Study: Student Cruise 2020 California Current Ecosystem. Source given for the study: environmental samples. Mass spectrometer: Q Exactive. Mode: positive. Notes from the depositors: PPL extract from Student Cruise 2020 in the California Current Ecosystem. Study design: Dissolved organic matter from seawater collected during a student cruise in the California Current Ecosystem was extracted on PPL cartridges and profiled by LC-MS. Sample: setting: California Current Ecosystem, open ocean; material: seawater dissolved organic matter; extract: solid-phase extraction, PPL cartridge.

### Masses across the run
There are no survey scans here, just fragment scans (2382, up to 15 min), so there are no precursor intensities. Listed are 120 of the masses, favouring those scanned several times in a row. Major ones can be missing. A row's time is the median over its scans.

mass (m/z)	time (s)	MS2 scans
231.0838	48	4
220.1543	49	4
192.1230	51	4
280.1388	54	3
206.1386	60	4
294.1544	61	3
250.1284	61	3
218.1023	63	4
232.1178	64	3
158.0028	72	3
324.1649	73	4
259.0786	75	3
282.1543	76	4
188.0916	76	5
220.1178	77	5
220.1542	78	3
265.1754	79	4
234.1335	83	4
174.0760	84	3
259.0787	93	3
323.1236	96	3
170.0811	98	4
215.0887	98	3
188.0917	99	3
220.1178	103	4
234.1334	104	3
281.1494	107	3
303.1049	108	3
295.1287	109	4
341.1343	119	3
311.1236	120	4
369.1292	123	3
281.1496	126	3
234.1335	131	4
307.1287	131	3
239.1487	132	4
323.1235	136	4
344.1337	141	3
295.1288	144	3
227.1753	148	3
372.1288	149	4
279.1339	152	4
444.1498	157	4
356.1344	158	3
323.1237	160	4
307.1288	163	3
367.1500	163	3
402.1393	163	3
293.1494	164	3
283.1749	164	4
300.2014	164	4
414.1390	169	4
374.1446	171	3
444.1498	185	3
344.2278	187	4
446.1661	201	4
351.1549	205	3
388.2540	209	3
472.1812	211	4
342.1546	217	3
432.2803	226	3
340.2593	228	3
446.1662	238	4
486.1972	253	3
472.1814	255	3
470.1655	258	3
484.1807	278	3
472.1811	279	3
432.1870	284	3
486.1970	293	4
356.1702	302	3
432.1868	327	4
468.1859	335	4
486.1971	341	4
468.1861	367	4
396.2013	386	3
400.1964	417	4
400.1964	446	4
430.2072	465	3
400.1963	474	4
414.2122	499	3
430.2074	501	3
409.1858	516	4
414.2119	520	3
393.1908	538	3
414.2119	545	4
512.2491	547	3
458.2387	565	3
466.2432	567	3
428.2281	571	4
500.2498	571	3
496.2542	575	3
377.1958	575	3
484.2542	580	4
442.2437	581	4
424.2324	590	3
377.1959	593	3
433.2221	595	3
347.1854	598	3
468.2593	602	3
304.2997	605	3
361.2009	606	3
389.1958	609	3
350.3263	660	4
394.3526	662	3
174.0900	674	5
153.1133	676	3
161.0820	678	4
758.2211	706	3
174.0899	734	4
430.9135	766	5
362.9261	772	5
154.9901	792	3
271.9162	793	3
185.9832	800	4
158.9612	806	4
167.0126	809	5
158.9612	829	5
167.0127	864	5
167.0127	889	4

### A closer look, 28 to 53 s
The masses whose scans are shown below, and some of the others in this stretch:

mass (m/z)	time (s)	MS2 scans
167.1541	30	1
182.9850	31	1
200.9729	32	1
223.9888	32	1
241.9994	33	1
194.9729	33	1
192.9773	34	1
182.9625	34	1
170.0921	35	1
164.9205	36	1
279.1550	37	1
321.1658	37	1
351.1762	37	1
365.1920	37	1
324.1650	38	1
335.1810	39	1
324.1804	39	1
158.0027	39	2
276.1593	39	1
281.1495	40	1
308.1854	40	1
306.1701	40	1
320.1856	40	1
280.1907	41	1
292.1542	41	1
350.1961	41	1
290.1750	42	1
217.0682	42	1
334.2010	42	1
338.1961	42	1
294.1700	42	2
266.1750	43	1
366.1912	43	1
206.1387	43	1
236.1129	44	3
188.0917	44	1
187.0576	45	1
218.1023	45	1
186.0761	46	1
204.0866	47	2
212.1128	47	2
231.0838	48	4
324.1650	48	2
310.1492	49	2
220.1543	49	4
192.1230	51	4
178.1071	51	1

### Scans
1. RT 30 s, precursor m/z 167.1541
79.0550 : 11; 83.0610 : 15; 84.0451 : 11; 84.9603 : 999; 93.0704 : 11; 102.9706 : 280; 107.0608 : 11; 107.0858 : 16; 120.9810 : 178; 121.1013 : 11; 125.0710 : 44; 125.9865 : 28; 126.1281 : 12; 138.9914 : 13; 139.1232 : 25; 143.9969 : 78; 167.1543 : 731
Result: Ion formula probably C10H19N2+. This spectrum alone may not be enough to confirm it. Much of the strong signal is not assigned to this ion.

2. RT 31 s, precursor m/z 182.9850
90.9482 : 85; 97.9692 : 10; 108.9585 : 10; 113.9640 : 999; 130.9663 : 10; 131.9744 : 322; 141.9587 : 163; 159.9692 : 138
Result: Reads as inorganic or metal-containing ion.

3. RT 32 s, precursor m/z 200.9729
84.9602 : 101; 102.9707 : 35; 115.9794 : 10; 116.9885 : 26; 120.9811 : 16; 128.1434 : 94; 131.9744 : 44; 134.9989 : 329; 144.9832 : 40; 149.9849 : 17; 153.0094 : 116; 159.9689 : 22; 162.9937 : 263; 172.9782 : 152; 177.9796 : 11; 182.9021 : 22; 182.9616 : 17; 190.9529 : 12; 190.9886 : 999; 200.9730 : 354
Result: Probably not a sample metabolite as such: calcium adduct ion, CaC8H3NO3+.

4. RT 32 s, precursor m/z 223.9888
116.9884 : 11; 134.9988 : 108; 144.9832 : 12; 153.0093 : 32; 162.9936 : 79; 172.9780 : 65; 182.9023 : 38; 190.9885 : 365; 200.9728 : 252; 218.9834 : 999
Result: Reads as metal adduct ion.

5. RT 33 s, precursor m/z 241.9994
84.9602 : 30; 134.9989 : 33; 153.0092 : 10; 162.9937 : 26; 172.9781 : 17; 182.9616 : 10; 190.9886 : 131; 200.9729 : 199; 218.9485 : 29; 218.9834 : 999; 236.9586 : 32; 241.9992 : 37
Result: Reads as inorganic or metal-containing ion.

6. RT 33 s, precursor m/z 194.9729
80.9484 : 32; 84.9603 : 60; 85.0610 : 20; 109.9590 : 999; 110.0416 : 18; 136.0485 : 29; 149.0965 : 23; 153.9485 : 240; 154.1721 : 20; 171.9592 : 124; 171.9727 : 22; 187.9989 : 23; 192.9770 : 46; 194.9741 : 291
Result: Reads as inorganic or metal-containing ion.

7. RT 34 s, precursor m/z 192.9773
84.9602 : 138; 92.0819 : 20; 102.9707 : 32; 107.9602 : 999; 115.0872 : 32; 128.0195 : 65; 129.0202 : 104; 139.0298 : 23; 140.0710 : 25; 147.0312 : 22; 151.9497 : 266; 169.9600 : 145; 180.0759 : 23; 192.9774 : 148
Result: Probably not a sample metabolite as such: calcium adduct ion, CaC3H4N3O3Na+.

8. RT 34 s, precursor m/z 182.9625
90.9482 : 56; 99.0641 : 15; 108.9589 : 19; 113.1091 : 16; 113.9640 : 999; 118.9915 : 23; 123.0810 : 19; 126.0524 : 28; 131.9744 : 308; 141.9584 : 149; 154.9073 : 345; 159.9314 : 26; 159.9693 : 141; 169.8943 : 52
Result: Reads as inorganic or metal-containing ion.

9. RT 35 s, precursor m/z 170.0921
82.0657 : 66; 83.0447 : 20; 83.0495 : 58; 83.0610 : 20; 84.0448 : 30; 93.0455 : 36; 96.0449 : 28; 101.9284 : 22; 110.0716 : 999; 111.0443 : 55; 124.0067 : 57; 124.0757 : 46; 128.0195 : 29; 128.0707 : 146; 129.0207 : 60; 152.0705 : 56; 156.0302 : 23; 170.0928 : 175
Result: Likely formula C7H11N3O2 ([M+H]+, ion C7H12N3O2+).
Possible structures for C7H11N3O2 [M+H]+ (probability): Histidine methyl ester, COC(=O)C(N)Cc1c[nH]cn1 0.24 | CC(=O)OC(N)Cc1cnc[nH]1 (in silico) 0.05 | other 0.71
Fragment ions: 82.0657 C5H8N+ | 83.0495 C5H7O+ | 110.0716 C5H8N3+ | 111.0443 C6H7O2+ | 128.0707 C6H10NO2+ | 170.0928 precursor

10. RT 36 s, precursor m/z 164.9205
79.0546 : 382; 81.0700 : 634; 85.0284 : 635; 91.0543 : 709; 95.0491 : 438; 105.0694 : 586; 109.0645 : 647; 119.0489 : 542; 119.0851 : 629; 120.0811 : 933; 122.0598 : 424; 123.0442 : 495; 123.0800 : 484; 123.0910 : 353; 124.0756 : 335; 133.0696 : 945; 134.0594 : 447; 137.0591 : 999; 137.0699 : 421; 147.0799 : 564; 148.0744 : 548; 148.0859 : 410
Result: Formula: undetermined. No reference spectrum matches.

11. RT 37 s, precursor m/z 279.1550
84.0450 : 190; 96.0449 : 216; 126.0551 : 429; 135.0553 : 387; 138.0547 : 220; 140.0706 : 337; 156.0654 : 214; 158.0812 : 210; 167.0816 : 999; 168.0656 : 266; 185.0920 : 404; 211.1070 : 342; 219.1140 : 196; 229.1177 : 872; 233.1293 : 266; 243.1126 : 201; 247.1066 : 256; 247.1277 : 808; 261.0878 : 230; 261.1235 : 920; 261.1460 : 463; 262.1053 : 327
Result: Losses from the precursor: H2O to 261.1460. By mass alone: 158.0812 C7H12NO3+, 96.0449 C5H6NO+, 84.0450 C4H6NO+. Possible markers: 84.0450 (glutamate or glutamine fragment). Formula: undetermined. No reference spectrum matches.

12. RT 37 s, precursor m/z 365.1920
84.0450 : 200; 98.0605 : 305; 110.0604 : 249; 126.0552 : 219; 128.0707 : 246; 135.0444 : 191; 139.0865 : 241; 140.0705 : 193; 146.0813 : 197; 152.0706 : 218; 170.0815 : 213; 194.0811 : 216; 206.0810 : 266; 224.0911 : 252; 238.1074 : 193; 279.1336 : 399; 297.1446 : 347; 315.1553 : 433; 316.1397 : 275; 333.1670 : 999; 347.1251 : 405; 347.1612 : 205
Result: Ion formula probably C15H29N2O8+.
Fragment ions: 84.0450 C4H6NO+ | 98.0605 C5H8NO+ | 110.0604 C6H8NO+ | 126.0552 C6H8NO2+ | 128.0707 C6H10NO2+ | 135.0444 C8H7O2+ | 139.0865 C7H11N2O+ | 140.0705 C7H10NO2+ | 146.0813 C6H12NO3+ | 152.0706 C8H10NO2+ | 170.0815 C8H12NO3+ | 194.0811 C10H12NO3+ | 238.1074 C12H16NO4+ | 297.1446 C14H21N2O5+ | 315.1553 C14H23N2O6+ | 316.1397 C14H22NO7+ | 333.1670 C14H25N2O7+

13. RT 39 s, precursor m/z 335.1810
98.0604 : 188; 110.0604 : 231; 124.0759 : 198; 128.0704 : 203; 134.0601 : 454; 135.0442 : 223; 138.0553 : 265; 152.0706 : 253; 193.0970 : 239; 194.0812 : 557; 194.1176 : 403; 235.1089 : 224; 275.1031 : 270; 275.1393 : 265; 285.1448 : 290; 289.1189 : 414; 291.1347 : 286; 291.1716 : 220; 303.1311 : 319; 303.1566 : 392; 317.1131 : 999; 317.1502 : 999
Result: Ion formula probably C14H27N2O7+. Another ion of the same compound would help confirm this.

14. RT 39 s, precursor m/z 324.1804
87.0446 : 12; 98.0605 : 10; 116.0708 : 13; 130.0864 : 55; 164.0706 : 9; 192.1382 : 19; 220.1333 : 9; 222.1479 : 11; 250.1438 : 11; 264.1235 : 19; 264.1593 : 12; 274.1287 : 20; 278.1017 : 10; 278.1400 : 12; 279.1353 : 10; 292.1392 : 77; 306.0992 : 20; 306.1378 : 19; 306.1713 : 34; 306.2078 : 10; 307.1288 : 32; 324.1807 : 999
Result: Ion formula probably C17H26NO5+. Another ion of the same compound would help confirm this.
Fragment ions: 87.0446 C4H7O2+ | 98.0605 C5H8NO+ | 116.0708 C5H10NO2+ | 130.0864 C6H12NO2+ | 164.0706 C9H10NO2+ | 192.1382 C12H18NO+ | 220.1333 C13H18NO2+ | 250.1438 C14H20NO3+ | 264.1235 C14H18NO4+ | 264.1593 C15H22NO3+ | 278.1400 C15H20NO4+ | 306.1713 C17H24NO4+ | 324.1807 precursor

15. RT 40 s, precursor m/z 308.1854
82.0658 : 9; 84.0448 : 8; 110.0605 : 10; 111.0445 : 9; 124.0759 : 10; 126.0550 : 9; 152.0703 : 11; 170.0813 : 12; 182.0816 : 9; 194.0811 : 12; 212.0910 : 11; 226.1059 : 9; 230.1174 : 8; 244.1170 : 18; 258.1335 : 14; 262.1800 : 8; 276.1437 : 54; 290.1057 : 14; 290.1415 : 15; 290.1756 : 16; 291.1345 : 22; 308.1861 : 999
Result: Ion formula probably C17H26NO4+. A better scan would help confirm this.
Possible structures for C17H25NO4 [M+H]+ (probability): CC12CCC(C(=O)N3CCCC(C(=O)O)C3)(CC1=O)C2(C)C 0.13 | other 0.87
Fragment ions: 82.0658 C5H8N+ | 84.0448 C4H6NO+ | 110.0605 C6H8NO+ | 111.0445 C6H7O2+ | 124.0759 C7H10NO+ | 126.0550 C6H8NO2+ | 152.0703 C8H10NO2+ | 170.0813 C8H12NO3+ | 182.0816 C9H12NO3+ | 194.0811 C10H12NO3+ | 230.1174 C14H16NO2+ | 262.1800 C16H24NO2+ | 290.1756 C17H24NO3+ | 308.1861 precursor

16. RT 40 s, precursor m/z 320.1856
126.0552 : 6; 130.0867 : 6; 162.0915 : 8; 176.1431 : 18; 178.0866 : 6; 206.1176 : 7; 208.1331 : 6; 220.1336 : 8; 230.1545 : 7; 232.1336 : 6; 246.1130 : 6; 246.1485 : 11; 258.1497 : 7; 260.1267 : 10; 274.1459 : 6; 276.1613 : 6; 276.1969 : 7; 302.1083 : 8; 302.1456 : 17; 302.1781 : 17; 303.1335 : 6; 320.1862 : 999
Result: Likely formula C18H25NO4 ([M+H]+, ion C18H26NO4+).
Possible structures for C18H25NO4 [M+H]+ (probability): CC1=CC2(CCCCN3C(C4CC(C)C(=O)O4)CCC32)OC1=O 0.20 | other 0.80
Fragment ions: 126.0552 C6H8NO2+ | 130.0867 C6H12NO2+ | 162.0915 C10H12NO+ | 176.1431 C12H18N+ | 178.0866 C10H12NO2+ | 206.1176 C12H16NO2+ | 208.1331 C12H18NO2+ | 220.1336 C13H18NO2+ | 230.1545 C15H20NO+ | 232.1336 C14H18NO2+ | 246.1130 C14H16NO3+ | 258.1497 C16H20NO2+ | 276.1613 C16H22NO3+ | 276.1969 C17H26NO2+ | 320.1862 precursor

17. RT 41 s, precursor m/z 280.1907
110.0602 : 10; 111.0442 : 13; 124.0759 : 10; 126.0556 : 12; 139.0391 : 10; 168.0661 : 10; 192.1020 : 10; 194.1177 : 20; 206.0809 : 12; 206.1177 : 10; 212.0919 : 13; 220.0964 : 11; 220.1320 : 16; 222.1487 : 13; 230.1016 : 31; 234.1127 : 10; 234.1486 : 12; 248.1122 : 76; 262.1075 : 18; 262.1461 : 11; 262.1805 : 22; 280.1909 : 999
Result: Losses from the precursor: H2O to 262.1805, C2H6O to 234.1486. By mass alone: 168.0661 C8H10NO3+, 139.0391 C7H7O3+, 126.0556 C6H8NO2+, 124.0759 C7H10NO+, 111.0442 C6H7O2+, 110.0602 C6H8NO+. Formula: undetermined. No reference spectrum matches.

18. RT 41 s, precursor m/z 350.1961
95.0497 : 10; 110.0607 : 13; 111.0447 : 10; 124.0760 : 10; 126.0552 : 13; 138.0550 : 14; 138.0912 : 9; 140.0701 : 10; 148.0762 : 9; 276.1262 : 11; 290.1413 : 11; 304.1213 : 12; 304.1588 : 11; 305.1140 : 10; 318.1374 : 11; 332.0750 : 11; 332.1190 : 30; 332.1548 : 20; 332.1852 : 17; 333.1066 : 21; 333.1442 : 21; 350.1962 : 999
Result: Ion formula probably C19H28NO5+.
Fragment ions: 95.0497 C6H7O+ | 110.0607 C6H8NO+ | 111.0447 C6H7O2+ | 124.0760 C7H10NO+ | 126.0552 C6H8NO2+ | 138.0550 C7H8NO2+ | 138.0912 C8H12NO+ | 140.0701 C7H10NO2+ | 148.0762 C9H10NO+ | 350.1962 precursor

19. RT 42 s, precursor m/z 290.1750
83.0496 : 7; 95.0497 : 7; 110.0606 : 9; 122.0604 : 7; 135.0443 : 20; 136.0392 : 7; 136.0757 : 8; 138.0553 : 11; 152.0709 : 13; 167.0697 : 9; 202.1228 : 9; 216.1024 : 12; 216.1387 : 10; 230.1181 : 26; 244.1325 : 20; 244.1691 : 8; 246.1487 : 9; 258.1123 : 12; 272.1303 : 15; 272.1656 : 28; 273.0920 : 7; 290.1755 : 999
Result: Ion formula C17H24NO3+; adduct and structure open.
Fragment ions: 83.0496 C5H7O+ | 95.0497 C6H7O+ | 110.0606 C6H8NO+ | 122.0604 C7H8NO+ | 135.0443 C8H7O2+ | 136.0392 C7H6NO2+ | 136.0757 C8H10NO+ | 138.0553 C7H8NO2+ | 152.0709 C8H10NO2+ | 202.1228 C13H16NO+ | 216.1024 C13H14NO2+ | 216.1387 C14H18NO+ | 230.1181 C14H16NO2+ | 272.1656 C17H22NO2+ | 290.1755 precursor

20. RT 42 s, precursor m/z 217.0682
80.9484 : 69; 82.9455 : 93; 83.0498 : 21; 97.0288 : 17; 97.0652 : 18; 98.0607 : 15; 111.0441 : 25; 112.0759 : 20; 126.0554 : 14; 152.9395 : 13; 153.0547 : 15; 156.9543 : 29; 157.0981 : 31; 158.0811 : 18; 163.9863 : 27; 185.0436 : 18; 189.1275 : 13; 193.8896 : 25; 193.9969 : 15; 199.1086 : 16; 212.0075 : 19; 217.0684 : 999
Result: Ion formula probably C7H14NaO6+. A better scan would help confirm this.

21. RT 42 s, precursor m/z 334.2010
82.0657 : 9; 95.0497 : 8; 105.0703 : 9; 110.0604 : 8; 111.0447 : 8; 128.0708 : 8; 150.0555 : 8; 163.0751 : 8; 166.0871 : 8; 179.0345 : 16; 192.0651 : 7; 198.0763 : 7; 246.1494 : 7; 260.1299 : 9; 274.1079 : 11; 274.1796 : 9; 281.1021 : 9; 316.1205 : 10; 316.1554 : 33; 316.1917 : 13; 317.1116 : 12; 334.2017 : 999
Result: Ion formula probably C19H28NO4+. A better scan would help confirm this.
Fragment ions: 82.0657 C5H8N+ | 95.0497 C6H7O+ | 105.0703 C8H9+ | 110.0604 C6H8NO+ | 111.0447 C6H7O2+ | 128.0708 C6H10NO2+ | 150.0555 C8H8NO2+ | 163.0751 C10H11O2+ | 166.0871 C9H12NO2+ | 179.0345 C9H7O4+ | 198.0763 C9H12NO4+ | 246.1494 C15H20NO2+ | 260.1299 C15H18NO3+ | 316.1917 C19H26NO3+ | 334.2017 precursor

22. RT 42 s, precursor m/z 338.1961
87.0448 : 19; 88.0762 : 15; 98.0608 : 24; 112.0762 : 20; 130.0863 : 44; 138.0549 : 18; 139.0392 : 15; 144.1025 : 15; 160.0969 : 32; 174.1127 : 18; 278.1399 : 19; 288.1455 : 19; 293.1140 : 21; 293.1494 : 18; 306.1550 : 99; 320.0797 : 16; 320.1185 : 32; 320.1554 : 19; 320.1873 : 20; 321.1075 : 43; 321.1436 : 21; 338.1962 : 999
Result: Ion formula probably C18H28NO5+. Another ion of the same compound would help confirm this.
Fragment ions: 87.0448 C4H7O2+ | 88.0762 C4H10NO+ | 98.0608 C5H8NO+ | 112.0762 C6H10NO+ | 130.0863 C6H12NO2+ | 138.0549 C7H8NO2+ | 139.0392 C7H7O3+ | 144.1025 C7H14NO2+ | 160.0969 C7H14NO3+ | 174.1127 C8H16NO3+ | 278.1399 C15H20NO4+ | 320.1873 C18H26NO4+ | 338.1962 precursor

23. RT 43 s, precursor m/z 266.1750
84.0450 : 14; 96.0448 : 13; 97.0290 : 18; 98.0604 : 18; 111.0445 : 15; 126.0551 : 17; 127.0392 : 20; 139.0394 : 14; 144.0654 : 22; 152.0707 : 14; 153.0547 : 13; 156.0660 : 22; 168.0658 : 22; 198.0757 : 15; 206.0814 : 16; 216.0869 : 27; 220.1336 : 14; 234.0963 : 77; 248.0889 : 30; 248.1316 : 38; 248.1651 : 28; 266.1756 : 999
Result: Ion formula C15H24NO3+; adduct and structure open.
Fragment ions: 84.0450 C4H6NO+ | 96.0448 C5H6NO+ | 97.0290 C5H5O2+ | 98.0604 C5H8NO+ | 111.0445 C6H7O2+ | 126.0551 C6H8NO2+ | 127.0392 C6H7O3+ | 139.0394 C7H7O3+ | 144.0654 C6H10NO3+ | 152.0707 C8H10NO2+ | 153.0547 C8H9O3+ | 156.0660 C7H10NO3+ | 168.0658 C8H10NO3+ | 220.1336 C13H18NO2+ | 248.1651 C15H22NO2+ | 266.1756 precursor

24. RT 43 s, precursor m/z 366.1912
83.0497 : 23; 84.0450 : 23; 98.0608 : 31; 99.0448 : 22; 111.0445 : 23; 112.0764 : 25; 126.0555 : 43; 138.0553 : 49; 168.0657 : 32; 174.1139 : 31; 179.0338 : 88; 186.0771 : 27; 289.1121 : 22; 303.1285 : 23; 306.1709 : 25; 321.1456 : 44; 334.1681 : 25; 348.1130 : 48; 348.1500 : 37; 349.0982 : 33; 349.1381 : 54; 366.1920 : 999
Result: Ion formula probably C19H28NO6+.
Possible structures for C19H27NO6 [M+H]+ (probability): CC(=O)NC1C(Oc2cc(C)ccc2C)OC2COC(C)(C)OC2C1O 0.13 | CC(=O)NC1C(OCCc2ccccc2)OC2COC(C)(C)OC2C1O 0.06 | CCc1cccc(OC2OC3COC(C)(C)OC3C(O)C2NC(C)=O)c1 0.05 | other 0.76
Fragment ions: 83.0497 C5H7O+ | 84.0450 C4H6NO+ | 98.0608 C5H8NO+ | 99.0448 C5H7O2+ | 111.0445 C6H7O2+ | 112.0764 C6H10NO+ | 126.0555 C6H8NO2+ | 138.0553 C7H8NO2+ | 168.0657 C8H10NO3+ | 174.1139 C8H16NO3+ | 179.0338 C9H7O4+ | 186.0771 C8H12NO4+ | 306.1709 C17H24NO4+ | 366.1920 precursor

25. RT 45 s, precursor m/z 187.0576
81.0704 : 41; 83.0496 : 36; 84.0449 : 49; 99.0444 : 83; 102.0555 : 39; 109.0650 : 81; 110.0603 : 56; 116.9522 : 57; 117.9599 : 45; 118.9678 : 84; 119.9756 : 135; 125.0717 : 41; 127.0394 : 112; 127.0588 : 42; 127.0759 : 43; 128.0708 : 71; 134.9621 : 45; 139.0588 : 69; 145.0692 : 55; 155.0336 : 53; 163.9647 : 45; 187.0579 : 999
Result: By mass alone: 110.0603 C6H8NO+, 84.0449 C4H6NO+. Possible markers: 84.0449 (glutamate or glutamine fragment). Formula: undetermined. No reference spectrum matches.

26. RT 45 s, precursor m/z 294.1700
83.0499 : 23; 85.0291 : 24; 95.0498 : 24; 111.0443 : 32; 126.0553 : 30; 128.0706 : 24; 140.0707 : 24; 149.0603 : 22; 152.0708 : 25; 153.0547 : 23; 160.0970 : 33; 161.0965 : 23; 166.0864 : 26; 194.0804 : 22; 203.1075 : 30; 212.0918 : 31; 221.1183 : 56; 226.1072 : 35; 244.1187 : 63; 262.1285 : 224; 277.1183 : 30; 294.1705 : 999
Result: Ion formula probably C16H24NO4+.
Fragment ions: 83.0499 C5H7O+ | 85.0291 C4H5O2+ | 95.0498 C6H7O+ | 111.0443 C6H7O2+ | 126.0553 C6H8NO2+ | 128.0706 C6H10NO2+ | 140.0707 C7H10NO2+ | 149.0603 C9H9O2+ | 152.0708 C8H10NO2+ | 153.0547 C8H9O3+ | 160.0970 C7H14NO3+ | 161.0965 C11H13O+ | 166.0864 C9H12NO2+ | 203.1075 C13H15O2+ | 212.0918 C10H14NO4+ | 221.1183 C13H17O3+ | 226.1072 C11H16NO4+ | 294.1705 precursor

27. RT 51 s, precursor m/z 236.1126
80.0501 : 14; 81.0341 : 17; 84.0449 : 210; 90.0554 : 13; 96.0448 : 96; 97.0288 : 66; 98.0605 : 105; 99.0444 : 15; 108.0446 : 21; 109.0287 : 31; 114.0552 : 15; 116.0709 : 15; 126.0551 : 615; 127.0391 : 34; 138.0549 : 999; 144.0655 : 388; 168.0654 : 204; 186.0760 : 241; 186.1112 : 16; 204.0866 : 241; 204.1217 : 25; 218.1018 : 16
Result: [M+H]+ of C9H17NO6; probably Methyl 2-acetamido-2-deoxy-glucopyranoside, COC1OC(CO)C(O)C(O)C1NC(C)=O or a near isomer. Likely class: Organooxygen compounds.
Fragment ions: 84.0449 C4H6NO+ | 96.0448 C5H6NO+ | 97.0288 C5H5O2+ | 98.0605 C5H8NO+ | 126.0551 C6H8NO2+ | 138.0549 C7H8NO2+ | 144.0655 C6H10NO3+ | 168.0654 C8H10NO3+ | 186.0760 C8H12NO4+ | 204.0866 C8H14NO5+

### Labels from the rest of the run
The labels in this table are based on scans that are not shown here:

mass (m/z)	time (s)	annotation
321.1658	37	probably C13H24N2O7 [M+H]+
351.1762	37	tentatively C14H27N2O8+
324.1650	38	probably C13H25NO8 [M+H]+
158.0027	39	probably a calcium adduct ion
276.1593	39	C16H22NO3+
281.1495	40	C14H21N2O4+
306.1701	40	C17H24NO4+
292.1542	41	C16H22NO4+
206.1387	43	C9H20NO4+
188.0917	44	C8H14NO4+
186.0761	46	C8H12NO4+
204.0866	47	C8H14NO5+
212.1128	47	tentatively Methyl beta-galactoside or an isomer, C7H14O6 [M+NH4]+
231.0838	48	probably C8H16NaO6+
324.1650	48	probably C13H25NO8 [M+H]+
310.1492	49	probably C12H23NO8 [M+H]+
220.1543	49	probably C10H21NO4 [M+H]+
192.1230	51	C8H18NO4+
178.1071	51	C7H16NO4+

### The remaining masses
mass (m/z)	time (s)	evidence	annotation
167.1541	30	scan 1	tentatively C10H19N2+ (the spectrum may be mixed)
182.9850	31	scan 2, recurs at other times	probably an inorganic or metal-containing ion (perhaps background, or a peak's tail)
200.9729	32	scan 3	probably a calcium adduct ion
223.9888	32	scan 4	probably a metal adduct ion
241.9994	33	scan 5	probably an inorganic or metal-containing ion
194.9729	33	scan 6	probably an inorganic or metal-containing ion
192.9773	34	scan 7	probably a calcium adduct ion
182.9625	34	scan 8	probably an inorganic or metal-containing ion
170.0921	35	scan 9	probably C7H11N3O2 [M+H]+
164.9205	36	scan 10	no label
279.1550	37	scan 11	no label
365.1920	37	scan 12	tentatively C15H29N2O8+
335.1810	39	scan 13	tentatively C14H27N2O7+
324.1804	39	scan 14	tentatively C17H26NO5+
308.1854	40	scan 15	tentatively C17H26NO4+
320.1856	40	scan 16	probably C18H25NO4 [M+H]+
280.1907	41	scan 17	no label
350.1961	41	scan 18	tentatively C19H28NO5+
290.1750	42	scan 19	C17H24NO3+
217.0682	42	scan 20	tentatively C7H14NaO6+
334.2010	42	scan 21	tentatively C19H28NO4+
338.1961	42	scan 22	tentatively C18H28NO5+
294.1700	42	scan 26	tentatively C16H24NO4+
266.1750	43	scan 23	C15H24NO3+
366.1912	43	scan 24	tentatively C19H28NO6+
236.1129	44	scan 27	likely Methyl 2-acetamido-2-deoxy-glucopyranoside or an isomer, C9H17NO6 [M+H]+
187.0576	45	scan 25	no label
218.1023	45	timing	probably [M+H-H2O]+ of the molecule that gives 236.1129 (likely Methyl 2-acetamido-2-deoxy-glucopyranoside or an isomer)

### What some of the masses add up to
- At 44 s, 2 masses probably come from one molecule, likely Methyl 2-acetamido-2-deoxy-glucopyranoside or an isomer (C9H17NO6): 236.1129 [M+H]+ and 218.1023 [M+H-H2O]+.